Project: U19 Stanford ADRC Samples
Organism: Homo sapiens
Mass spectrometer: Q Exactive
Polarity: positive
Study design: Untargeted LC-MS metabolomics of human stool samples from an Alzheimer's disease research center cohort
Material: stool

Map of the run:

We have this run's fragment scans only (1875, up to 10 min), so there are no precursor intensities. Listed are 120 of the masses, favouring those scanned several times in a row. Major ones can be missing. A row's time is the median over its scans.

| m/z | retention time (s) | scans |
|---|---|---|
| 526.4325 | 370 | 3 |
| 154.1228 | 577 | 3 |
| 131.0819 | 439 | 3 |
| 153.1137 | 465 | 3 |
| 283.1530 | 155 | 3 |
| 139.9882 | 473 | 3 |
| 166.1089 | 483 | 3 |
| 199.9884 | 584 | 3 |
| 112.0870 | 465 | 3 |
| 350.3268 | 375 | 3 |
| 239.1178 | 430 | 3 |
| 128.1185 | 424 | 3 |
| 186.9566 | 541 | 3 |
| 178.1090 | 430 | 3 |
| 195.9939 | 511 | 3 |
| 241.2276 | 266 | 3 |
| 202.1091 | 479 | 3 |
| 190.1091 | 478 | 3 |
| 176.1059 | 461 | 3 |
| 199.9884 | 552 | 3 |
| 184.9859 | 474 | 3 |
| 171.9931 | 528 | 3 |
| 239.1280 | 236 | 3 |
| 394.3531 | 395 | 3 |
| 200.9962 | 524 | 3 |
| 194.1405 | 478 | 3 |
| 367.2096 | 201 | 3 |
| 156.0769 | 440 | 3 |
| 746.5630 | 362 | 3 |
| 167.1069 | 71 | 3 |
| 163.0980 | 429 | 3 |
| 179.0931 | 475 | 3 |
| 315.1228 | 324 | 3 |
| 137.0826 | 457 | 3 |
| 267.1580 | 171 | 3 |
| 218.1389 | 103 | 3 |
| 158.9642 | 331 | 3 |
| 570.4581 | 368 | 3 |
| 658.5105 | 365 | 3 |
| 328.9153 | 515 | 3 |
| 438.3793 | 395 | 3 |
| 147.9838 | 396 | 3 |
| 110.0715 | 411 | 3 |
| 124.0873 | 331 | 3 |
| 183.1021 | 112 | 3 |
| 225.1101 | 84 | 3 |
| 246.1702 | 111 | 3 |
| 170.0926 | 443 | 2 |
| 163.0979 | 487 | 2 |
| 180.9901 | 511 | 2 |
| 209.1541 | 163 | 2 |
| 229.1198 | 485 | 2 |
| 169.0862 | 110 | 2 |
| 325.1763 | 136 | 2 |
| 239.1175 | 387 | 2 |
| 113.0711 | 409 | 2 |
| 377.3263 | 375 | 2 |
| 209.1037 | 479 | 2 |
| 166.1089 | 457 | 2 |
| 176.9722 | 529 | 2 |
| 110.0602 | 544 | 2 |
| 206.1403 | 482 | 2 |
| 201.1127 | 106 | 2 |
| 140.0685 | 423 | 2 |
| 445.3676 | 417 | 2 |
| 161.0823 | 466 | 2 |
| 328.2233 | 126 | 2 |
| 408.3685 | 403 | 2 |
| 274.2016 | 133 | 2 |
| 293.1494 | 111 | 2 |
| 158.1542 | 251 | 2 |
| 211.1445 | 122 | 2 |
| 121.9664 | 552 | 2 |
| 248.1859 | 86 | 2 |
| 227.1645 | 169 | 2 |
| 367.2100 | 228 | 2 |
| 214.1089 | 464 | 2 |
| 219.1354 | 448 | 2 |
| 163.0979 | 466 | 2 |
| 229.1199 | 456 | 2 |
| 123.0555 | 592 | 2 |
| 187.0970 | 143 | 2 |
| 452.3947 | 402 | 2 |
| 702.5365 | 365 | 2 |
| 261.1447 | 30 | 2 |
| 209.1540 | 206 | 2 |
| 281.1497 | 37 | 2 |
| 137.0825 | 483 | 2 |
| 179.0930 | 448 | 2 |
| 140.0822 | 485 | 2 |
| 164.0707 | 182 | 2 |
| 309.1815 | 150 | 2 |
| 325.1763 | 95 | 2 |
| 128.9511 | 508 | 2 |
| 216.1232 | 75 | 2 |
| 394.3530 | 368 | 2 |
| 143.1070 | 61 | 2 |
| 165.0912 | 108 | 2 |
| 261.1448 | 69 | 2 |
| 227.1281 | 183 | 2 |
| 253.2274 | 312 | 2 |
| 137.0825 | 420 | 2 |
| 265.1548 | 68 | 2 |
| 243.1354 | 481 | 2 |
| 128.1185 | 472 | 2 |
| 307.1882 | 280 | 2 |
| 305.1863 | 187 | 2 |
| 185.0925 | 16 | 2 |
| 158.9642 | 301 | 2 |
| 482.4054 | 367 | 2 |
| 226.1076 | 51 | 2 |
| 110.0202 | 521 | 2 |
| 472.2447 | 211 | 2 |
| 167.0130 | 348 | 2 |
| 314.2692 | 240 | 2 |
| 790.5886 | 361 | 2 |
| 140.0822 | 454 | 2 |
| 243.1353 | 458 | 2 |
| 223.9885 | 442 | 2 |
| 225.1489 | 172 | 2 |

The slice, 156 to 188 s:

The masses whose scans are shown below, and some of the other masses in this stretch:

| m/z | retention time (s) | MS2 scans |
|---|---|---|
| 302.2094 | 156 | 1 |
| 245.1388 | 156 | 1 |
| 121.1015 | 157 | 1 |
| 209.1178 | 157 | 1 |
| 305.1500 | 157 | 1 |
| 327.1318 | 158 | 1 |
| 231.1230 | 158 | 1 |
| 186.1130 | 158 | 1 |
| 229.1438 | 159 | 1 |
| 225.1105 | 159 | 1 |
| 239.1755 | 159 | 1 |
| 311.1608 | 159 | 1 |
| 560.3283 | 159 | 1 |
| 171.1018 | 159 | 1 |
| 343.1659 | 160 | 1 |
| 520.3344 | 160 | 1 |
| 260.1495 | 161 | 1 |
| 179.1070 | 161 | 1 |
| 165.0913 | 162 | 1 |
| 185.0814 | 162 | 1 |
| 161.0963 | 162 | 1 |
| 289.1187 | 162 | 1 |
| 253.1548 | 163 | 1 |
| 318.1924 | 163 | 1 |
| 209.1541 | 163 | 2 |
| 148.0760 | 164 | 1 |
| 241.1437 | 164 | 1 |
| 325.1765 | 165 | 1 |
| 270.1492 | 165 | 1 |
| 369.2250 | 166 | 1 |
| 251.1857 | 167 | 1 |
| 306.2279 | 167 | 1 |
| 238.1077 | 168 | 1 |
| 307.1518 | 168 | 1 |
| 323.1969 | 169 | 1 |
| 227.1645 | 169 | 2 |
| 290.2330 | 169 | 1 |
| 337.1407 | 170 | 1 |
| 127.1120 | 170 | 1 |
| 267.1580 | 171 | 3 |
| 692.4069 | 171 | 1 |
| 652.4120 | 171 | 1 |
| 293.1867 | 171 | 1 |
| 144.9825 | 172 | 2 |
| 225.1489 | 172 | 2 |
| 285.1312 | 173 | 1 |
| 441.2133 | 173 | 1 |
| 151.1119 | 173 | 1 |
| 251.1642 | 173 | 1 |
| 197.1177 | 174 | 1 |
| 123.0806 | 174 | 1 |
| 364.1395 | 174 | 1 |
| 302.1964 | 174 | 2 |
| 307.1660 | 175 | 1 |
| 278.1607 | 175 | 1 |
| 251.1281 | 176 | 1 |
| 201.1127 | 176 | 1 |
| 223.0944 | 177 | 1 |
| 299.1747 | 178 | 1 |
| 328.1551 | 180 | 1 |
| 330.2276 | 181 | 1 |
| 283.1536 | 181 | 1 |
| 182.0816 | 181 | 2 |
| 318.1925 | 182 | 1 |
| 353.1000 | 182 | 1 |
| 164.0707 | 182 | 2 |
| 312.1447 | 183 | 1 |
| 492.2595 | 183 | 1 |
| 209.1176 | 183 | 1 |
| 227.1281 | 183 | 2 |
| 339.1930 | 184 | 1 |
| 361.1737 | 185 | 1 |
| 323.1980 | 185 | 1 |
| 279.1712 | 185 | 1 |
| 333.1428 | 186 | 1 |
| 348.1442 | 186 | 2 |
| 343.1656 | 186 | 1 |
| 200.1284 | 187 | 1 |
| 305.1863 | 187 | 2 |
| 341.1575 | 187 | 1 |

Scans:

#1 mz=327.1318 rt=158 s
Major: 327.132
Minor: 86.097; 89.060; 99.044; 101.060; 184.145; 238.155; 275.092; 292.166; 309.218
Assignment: Likely formula C16H20N2O4 ([M+Na]+, ion C16H20N2NaO4+). This ion alone may not settle the call.
Fragment ions:
- 86.097 C5H12N+
- 99.044 C5H7O2+
- 101.060 C5H9O2+
- 327.132 C16H20N2NaO4+ (precursor)

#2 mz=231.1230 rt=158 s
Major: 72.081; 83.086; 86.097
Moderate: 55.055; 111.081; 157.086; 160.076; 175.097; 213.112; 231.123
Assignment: Losses from the precursor: H2O to 213.112. Small ions: 157.086 C8H13O3+, 111.081 C7H11O+, 86.097 C5H12N+, 83.086 C6H11+, 72.081 C4H10N+, 55.055 C4H7+. Often a marker: 86.097 (leucine or isoleucine immonium); isomers are possible.

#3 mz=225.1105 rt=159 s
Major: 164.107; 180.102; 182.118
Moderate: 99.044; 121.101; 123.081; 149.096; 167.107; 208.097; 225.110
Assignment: Ion formula probably C10H18NaO4+. The call may need more than this one scan. Much of the strong signal is not assigned to this ion.

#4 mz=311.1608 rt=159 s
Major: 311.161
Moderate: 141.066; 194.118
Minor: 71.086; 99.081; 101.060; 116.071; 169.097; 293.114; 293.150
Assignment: Ion formula probably C15H23N2O5+. The call may need more than this one scan.
Fragment ions:
- 71.086 C5H11+
- 99.081 C6H11O+
- 101.060 C5H9O2+
- 116.071 C5H10NO2+ (loss of C10H13NO3)
- 141.066 C6H9N2O2+ (loss of C9H14O3)
- 169.097 C8H13N2O2+ (loss of C7H10O3)
- 194.118 C11H16NO2+ (loss of C4H7NO3)
- 293.150 C15H21N2O4+ (loss of H2O)
- 311.161 C15H23N2O5+ (precursor)

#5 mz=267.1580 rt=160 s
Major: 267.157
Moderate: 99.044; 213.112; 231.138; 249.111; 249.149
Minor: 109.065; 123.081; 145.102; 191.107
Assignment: Losses from the precursor: H2O to 249.149. Small ions: 145.102 C11H13+, 123.081 C8H11O+, 109.065 C7H9O+, 99.044 C5H7O2+.

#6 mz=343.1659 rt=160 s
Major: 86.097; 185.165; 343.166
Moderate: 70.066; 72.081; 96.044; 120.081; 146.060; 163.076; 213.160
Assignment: Likely formula C19H22N2O4 ([M+H]+, ion C19H23N2O4+). Likely class: Carboxylic acids and derivatives. This scan alone may not settle the call.
Fragment ions:
- 70.066 C4H8N+
- 72.081 C4H10N+
- 86.097 C5H12N+
- 96.044 C5H6NO+
- 120.081 C8H10N+
- 146.060 C9H8NO+ (loss of C10H15NO3)
- 163.076 C10H11O2+ (loss of C9H12N2O2)
- 343.166 C19H23N2O4+ (precursor)

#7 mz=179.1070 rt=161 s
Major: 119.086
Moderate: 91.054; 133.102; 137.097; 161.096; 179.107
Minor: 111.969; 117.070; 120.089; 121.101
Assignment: Likely formula C11H14O2 ([M+H]+, ion C11H15O2+).
Fragment ions:
- 91.054 C7H7+ (loss of C4H8O2)
- 117.070 C9H9+ (loss of C2H6O2)
- 119.086 C9H11+ (loss of C2H4O2)
- 121.101 C9H13+ (loss of C2H2O2)
- 133.102 C10H13+ (loss of CH2O2)
- 137.097 C9H13O+ (loss of C2H2O)
- 161.096 C11H13O+ (loss of H2O)
- 179.107 C11H15O2+ (precursor)

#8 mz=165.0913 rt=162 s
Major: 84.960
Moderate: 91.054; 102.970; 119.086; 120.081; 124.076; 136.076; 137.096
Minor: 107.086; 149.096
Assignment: Losses from the precursor: CO to 137.096, CH2O2 to 119.086. Small ions: 149.096 C10H13O+, 137.096 C9H13O+, 136.076 C8H10NO+, 124.076 C7H10NO+, 120.081 C8H10N+, 119.086 C9H11+, 107.086 C8H11+, 91.054 C7H7+. Often a marker: 136.076 (tyrosine immonium), 120.081 (phenylalanine immonium); isomers are possible.

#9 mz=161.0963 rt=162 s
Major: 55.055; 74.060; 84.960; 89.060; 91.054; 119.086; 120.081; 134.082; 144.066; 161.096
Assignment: Losses from the precursor: C2H2O to 119.086. Small ions: 120.081 C8H10N+, 119.086 C9H11+, 91.054 C7H7+, 55.055 C4H7+. Often a marker: 120.081 (phenylalanine immonium), 91.054 (benzyl or tropylium); isomers are possible.

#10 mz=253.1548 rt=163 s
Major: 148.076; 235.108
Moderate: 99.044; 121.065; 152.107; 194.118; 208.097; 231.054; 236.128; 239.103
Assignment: Ion formula probably C13H21N2O3+. This scan alone may not settle the call.
Fragment ions:
- 99.044 C5H7O2+ (loss of C8H14N2O)
- 121.065 C8H9O+ (loss of C5H12N2O2)
- 148.076 C9H10NO+ (loss of C4H11NO2)
- 152.107 C9H14NO+ (loss of C4H7NO2)
- 194.118 C11H16NO2+ (loss of C2H5NO)
- 208.097 C11H14NO3+ (loss of C2H7N)
- 236.128 C13H18NO3+ (loss of NH3)

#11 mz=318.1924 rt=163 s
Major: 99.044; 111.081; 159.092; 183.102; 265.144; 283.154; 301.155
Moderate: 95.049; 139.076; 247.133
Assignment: Ion formula probably C15H28NO6+. This ion alone may not settle the call.
Fragment ions:
- 95.049 C6H7O+
- 99.044 C5H7O2+
- 111.081 C7H11O+
- 139.076 C8H11O2+ (loss of C7H17NO4)
- 183.102 C10H15O3+ (loss of C5H13NO3)
- 247.133 C15H19O3+
- 265.144 C15H21O4+ (loss of 2 H2O + NH3)
- 283.154 C15H23O5+ (loss of H2O + NH3)

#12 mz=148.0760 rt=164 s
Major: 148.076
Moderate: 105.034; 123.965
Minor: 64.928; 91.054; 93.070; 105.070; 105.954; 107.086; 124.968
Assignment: Ion formula probably C9H10NO+.

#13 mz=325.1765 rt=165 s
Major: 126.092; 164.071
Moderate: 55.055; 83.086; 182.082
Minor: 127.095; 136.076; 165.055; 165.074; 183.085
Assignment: Ion formula probably C16H25N2O5+.
Fragment ions:
- 55.055 C4H7+
- 83.086 C6H11+
- 126.092 C7H12NO+ (loss of C9H13NO4)
- 136.076 C8H10NO+ (loss of C8H15NO4)
- 164.071 C9H10NO2+ (loss of C7H15NO3)
- 165.055 C9H9O3+ (loss of C7H16N2O2)
- 182.082 C9H12NO3+ (loss of C7H13NO2)

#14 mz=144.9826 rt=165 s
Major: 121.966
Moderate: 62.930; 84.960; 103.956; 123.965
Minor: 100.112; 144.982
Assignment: Reads as inorganic or metal-containing ion.

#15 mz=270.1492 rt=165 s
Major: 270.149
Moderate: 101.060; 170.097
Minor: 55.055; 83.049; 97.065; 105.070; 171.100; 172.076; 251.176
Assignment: Ion formula probably C17H20NO2+.
Ranked candidates for C17H19NO2 [M+H]+:
- 9% 4-(2-phenylanilino)pentanoic acid, CC(CCC(=O)O)Nc1ccccc1-c1ccccc1
- 3% 4-(4-phenylanilino)pentanoic acid, CC(CCC(=O)O)Nc1ccc(-c2ccccc2)cc1
- 88% none of these
Fragment ions:
- 55.055 C4H7+
- 83.049 C5H7O+ (loss of C12H13NO)
- 97.065 C6H9O+ (loss of C11H11NO)
- 101.060 C5H9O2+ (loss of C12H11N)
- 105.070 C8H9+ (loss of C9H11NO2)
- 170.097 C12H12N+ (loss of C5H8O2)
- 172.076 C11H10NO+ (loss of C6H10O)
- 270.149 C17H20NO2+ (precursor)

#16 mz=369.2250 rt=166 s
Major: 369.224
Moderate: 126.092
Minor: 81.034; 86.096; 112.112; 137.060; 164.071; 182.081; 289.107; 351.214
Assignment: Losses from the precursor: H2O to 351.214. Small ions: 126.092 C7H12NO+, 112.112 C7H14N+, 86.096 C5H12N+, 81.034 C5H5O+. Often a marker: 86.096 (leucine or isoleucine immonium); isomers are possible.

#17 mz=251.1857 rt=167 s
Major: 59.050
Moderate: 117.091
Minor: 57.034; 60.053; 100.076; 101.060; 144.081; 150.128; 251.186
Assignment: Tentatively Tetrapropylene glycol, CC(O)COC(C)COC(C)COC(C)CO (C12H26O5, [M+H]+). Likely class: Organooxygen compounds.
Ranked candidates for C12H26O5 [M+H]+:
- 50% Tetrapropylene glycol, CC(O)COC(C)COC(C)COC(C)CO
- 7% CC(O)COCC(C)OC(C)COCC(C)O
- 6% 1-[2-[2-(2-hydroxypropoxy)propoxy]propoxy]propan-2-ol, CC(O)COCC(C)OCC(C)OCC(C)O
- 4% 3-[3-[3-(3-hydroxypropoxy)propoxy]propoxy]propan-1-ol, OCCCOCCCOCCCOCCCO
- 33% none of these
Fragment ions:
- 57.034 C3H5O+
- 59.050 C3H7O+ (loss of C9H20O4)
- 117.091 C6H13O2+ (loss of C6H14O3)
- 251.186 C12H27O5+ (precursor)

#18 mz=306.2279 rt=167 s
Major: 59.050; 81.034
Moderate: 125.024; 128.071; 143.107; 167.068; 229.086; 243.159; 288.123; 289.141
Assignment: Ion formula probably C15H32NO5+. This scan alone may not settle the call.
Fragment ions:
- 59.050 C3H7O+
- 81.034 C5H5O+
- 125.024 C6H5O3+
- 143.107 C8H15O2+ (loss of C7H17NO3)
- 243.159 C13H23O4+

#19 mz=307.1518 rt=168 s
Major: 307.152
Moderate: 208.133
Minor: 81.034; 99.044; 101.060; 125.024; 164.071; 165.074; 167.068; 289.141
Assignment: Losses from the precursor: H2O to 289.141. Small ions: 125.024 C6H5O3+, 101.060 C5H9O2+, 99.044 C5H7O2+, 81.034 C5H5O+.

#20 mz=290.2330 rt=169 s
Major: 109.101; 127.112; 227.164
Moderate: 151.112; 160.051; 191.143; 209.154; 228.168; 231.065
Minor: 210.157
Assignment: Likely formula C15H28O4 ([M+NH4]+, ion C15H32NO4+).
Fragment ions:
- 109.101 C8H13+
- 127.112 C8H15O+ (loss of C7H17NO3)
- 151.112 C10H15O+
- 191.143 C13H19O+
- 209.154 C13H21O2+
- 227.164 C13H23O3+

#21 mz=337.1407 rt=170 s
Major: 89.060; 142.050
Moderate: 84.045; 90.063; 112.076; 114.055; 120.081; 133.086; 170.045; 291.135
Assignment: Likely formula C16H20N2O6 ([M+H]+, ion C16H21N2O6+). This scan alone may not settle the call.
Fragment ions:
- 84.045 C4H6NO+
- 89.060 C4H9O2+
- 112.076 C6H10NO+
- 114.055 C5H8NO2+
- 120.081 C8H10N+
- 133.086 C6H13O3+
- 142.050 C6H8NO3+ (loss of C10H13NO3)
- 170.045 C7H8NO4+ (loss of C9H13NO2)
- 291.135 C15H19N2O4+ (loss of CH2O2)

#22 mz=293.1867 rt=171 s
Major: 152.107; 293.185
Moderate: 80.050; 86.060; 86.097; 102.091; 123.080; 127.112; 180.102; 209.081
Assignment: Small ions: 152.107 C9H14NO+, 127.112 C8H15O+, 123.080 C8H11O+, 102.091 C5H12NO+, 86.097 C5H12N+, 86.060 C4H8NO+, 80.050 C5H6N+. Often a marker: 86.097 (leucine or isoleucine immonium); isomers are possible. Tentative formulas, best first: C16H25N2O3+ 0.43.

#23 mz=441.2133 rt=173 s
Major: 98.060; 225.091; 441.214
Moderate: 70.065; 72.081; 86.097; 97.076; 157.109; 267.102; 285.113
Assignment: Likely formula C23H28N4O5 ([M+H]+, ion C23H29N4O5+).
Ranked candidates for C23H28N4O5 [M+H]+:
- 13% N=C(N)NCCCCNC(=O)C1c2cc(CCC(=O)O)ccc2OC1c1ccc(O)cc1 (in silico)
- 3% N=C(N)NCCCCNC(=O)C1C(c2ccc(O)cc2)C(C(=O)O)C1c1ccc(O)cc1 (in silico)
- 84% none of these
Fragment ions:
- 70.065 C4H8N+
- 72.081 C4H10N+
- 86.097 C5H12N+
- 97.076 C5H9N2+
- 98.060 C5H8NO+
- 157.109 C6H13N4O+
- 225.091 C15H13O2+
- 267.102 C17H15O3+ (loss of C6H14N4O2)
- 285.113 C17H17O4+ (loss of C6H12N4O)
- 441.214 C23H29N4O5+ (precursor)

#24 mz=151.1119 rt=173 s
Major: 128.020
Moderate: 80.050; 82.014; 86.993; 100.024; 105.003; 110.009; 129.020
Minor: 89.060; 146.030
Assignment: Composition C10H15O+; not identified further. Much of the strong signal is not assigned to this ion.

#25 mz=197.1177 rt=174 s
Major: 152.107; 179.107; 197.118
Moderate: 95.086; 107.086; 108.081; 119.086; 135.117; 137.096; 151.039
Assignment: Composition C11H17O3+; not identified further.
Ranked candidates for C11H16O3 [M+H]+:
- 19% Loliolide, CC1(C)CC(O)CC2(C)OC(=O)C=C12
- 81% none of these
Fragment ions:
- 95.086 C7H11+ (loss of C4H6O3)
- 107.086 C8H11+ (loss of C3H6O3)
- 119.086 C9H11+ (loss of C2H6O3)
- 135.117 C10H15+ (loss of CH2O3)
- 137.096 C9H13O+ (loss of C2H4O2)
- 179.107 C11H15O2+ (loss of H2O)
- 197.118 C11H17O3+ (precursor)

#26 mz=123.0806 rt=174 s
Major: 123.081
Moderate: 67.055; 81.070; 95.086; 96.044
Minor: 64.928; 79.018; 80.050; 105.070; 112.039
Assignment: Composition C8H11O+; not identified further.

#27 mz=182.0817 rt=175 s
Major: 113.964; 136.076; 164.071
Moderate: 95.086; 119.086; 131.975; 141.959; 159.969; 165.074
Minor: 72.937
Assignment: Likely formula C9H11NO3 ([M+H]+, ion C9H12NO3+).
Fragment ions:
- 95.086 C7H11+ (loss of C2HNO3)
- 136.076 C8H10NO+ (loss of CH2O2)
- 164.071 C9H10NO2+ (loss of H2O)

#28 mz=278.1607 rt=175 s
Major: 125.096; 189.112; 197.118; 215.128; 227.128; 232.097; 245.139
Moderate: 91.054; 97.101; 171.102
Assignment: Composition C12H24NO6+; not identified further. This scan alone may not settle the call.
Fragment ions:
- 91.054 C7H7+
- 97.101 C7H13+ (loss of C5H11NO6)
- 125.096 C8H13O+ (loss of C4H11NO5)
- 171.102 C9H15O3+ (loss of C3H9NO3)
- 189.112 C9H17O4+ (loss of C3H7NO2)
- 197.118 C11H17O3+
- 215.128 C11H19O4+ (loss of CH5NO2)

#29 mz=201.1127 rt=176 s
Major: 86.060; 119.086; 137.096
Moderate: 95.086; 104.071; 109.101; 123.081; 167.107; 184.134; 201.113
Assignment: Likely formula C10H16O4 ([M+H]+, ion C10H17O4+).
Fragment ions:
- 95.086 C7H11+ (loss of C3H6O4)
- 109.101 C8H13+ (loss of C2H4O4)
- 119.086 C9H11+
- 123.081 C8H11O+ (loss of C2H6O3)
- 137.096 C9H13O+ (loss of CH2O2 + H2O)
- 201.113 C10H17O4+ (precursor)

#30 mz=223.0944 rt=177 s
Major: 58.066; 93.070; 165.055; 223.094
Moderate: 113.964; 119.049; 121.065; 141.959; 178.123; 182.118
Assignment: Comes out with scan 29, and together they fit one molecule, C10H16O4, as [M+H]+ there and [M+Na]+ here. That would make the ion C10H16NaO4+.

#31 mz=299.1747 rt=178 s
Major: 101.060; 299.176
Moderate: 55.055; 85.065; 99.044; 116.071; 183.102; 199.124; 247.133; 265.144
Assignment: Small ions: 116.071 C5H10NO2+, 101.060 C5H9O2+, 99.044 C5H7O2+, 85.065 C5H9O+, 55.055 C4H7+.

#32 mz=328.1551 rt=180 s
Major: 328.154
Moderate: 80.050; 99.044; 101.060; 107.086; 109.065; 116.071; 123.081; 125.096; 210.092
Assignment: Ion formula probably C19H22NO4+.
Fragment ions:
- 80.050 C5H6N+
- 99.044 C5H7O2+
- 101.060 C5H9O2+
- 107.086 C8H11+
- 109.065 C7H9O+
- 116.071 C5H10NO2+
- 123.081 C8H11O+
- 125.096 C8H13O+
- 210.092 C14H12NO+ (loss of C5H10O3)
- 328.154 C19H22NO4+ (precursor)

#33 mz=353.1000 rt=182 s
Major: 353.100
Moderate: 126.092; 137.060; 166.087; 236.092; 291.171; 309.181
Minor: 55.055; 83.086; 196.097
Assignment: Small ions: 126.092 C7H12NO+, 83.086 C6H11+, 55.055 C4H7+.

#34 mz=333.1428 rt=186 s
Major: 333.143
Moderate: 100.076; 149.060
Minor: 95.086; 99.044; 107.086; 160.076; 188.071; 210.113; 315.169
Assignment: Small ions: 107.086 C8H11+, 100.076 C5H10NO+, 99.044 C5H7O2+, 95.086 C7H11+. Tentative formulas, best first: C15H22N2NaO5+ 0.09.

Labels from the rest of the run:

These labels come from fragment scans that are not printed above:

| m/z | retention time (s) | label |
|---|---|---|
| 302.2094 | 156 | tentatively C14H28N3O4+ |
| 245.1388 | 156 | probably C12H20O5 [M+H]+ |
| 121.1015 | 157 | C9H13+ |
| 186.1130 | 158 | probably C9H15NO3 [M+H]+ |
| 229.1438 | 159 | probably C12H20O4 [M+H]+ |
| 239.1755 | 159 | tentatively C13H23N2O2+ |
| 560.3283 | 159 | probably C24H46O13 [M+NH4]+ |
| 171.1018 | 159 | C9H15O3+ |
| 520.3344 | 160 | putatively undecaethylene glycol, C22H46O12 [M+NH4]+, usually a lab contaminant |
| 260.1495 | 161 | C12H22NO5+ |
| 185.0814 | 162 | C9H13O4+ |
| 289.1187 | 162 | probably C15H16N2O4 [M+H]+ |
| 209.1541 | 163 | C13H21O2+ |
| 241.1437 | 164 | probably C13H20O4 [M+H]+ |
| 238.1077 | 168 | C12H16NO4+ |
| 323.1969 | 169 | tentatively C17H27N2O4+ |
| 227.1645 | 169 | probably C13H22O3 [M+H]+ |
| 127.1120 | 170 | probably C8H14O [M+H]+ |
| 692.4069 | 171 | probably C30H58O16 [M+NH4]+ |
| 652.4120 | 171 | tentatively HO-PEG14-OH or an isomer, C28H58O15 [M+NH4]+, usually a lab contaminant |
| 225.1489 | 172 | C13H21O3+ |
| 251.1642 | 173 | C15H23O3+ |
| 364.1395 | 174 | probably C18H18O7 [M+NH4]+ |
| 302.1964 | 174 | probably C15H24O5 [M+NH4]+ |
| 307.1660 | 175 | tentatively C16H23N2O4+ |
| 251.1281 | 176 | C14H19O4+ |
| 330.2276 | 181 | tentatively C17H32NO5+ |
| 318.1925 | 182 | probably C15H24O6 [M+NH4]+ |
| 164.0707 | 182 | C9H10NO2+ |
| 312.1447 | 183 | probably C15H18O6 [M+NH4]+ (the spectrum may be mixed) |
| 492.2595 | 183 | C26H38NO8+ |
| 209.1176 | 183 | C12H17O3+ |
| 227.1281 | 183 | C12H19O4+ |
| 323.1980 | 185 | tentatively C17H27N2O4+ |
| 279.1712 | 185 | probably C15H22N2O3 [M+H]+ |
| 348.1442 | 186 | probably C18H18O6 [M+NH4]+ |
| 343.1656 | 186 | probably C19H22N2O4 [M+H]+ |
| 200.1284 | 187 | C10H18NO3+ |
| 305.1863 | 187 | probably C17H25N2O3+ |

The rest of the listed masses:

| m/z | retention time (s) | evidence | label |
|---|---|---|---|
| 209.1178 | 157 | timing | probably [M+H-2H2O]+ of the molecule that gives 245.1388 (C12H20O5) |
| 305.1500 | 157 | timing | probably [M+H]+ of the molecule that gives 327.1318 (C16H20N2O4) |
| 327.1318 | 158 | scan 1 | probably C16H20N2O4 [M+Na]+ |
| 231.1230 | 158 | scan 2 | no label |
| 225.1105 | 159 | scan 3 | tentatively C10H18NaO4+ (the spectrum may be mixed) |
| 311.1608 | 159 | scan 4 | tentatively C15H23N2O5+ |
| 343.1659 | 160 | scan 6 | probably C19H22N2O4 [M+H]+ |
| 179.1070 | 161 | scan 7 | probably C11H14O2 [M+H]+ |
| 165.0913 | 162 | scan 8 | no label |
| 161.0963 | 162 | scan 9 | no label |
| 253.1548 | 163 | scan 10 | tentatively C13H21N2O3+ |
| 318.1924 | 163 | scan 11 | tentatively C15H28NO6+ |
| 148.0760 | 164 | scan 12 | tentatively C9H10NO+ |
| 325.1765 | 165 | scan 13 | tentatively C16H25N2O5+ |
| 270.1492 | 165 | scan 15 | tentatively C17H20NO2+ |
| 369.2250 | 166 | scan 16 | no label |
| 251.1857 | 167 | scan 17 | tentatively Tetrapropylene glycol, C12H26O5 [M+H]+, usually a lab contaminant |
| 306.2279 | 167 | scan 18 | tentatively C15H32NO5+ |
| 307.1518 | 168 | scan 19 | no label |
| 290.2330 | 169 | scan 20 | probably C15H28O4 [M+NH4]+ |
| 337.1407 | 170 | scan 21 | probably C16H20N2O6 [M+H]+ |
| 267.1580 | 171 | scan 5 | no label |
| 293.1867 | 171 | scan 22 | no label |
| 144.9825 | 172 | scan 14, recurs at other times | probably an inorganic or metal-containing ion (perhaps background, or a peak's tail) |
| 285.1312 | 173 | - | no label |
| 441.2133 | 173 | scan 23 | probably C23H28N4O5 [M+H]+ |
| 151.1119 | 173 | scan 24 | probably C10H15O+ (the spectrum may be mixed) |
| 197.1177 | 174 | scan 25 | C11H17O3+ |
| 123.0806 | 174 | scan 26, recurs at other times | probably C8H11O+ (perhaps background, or a peak's tail) |
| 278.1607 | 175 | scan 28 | probably C12H24NO6+ |
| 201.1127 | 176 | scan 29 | probably C10H16O4 [M+H]+ |
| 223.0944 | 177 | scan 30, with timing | probably [M+Na]+ of the molecule that gives 201.1127 (C10H16O4) |
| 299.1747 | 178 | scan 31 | no label |
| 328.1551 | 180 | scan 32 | tentatively C19H22NO4+ |
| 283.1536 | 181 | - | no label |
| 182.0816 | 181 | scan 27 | probably C9H11NO3 [M+H]+ |
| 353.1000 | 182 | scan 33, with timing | probably [M+Na]+ of the molecule that gives 348.1442 (C18H18O6) |
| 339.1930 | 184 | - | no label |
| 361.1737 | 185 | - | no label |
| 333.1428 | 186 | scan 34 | no label |
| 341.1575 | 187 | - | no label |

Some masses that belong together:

- At 156 s, 2 masses probably come from one molecule, C12H20O5: 245.1388 [M+H]+ and 209.1178 [M+H-2H2O]+.
- At 158 s, 2 masses probably come from one molecule, C16H20N2O4: 327.1318 [M+Na]+ and 305.1500 [M+H]+.
- At 176 s, 2 masses probably come from one molecule, C10H16O4: 201.1127 [M+H]+ and 223.0944 [M+Na]+.
- At 186 s, 2 masses probably come from one molecule, C18H18O6: 348.1442 [M+NH4]+ and 353.1000 [M+Na]+.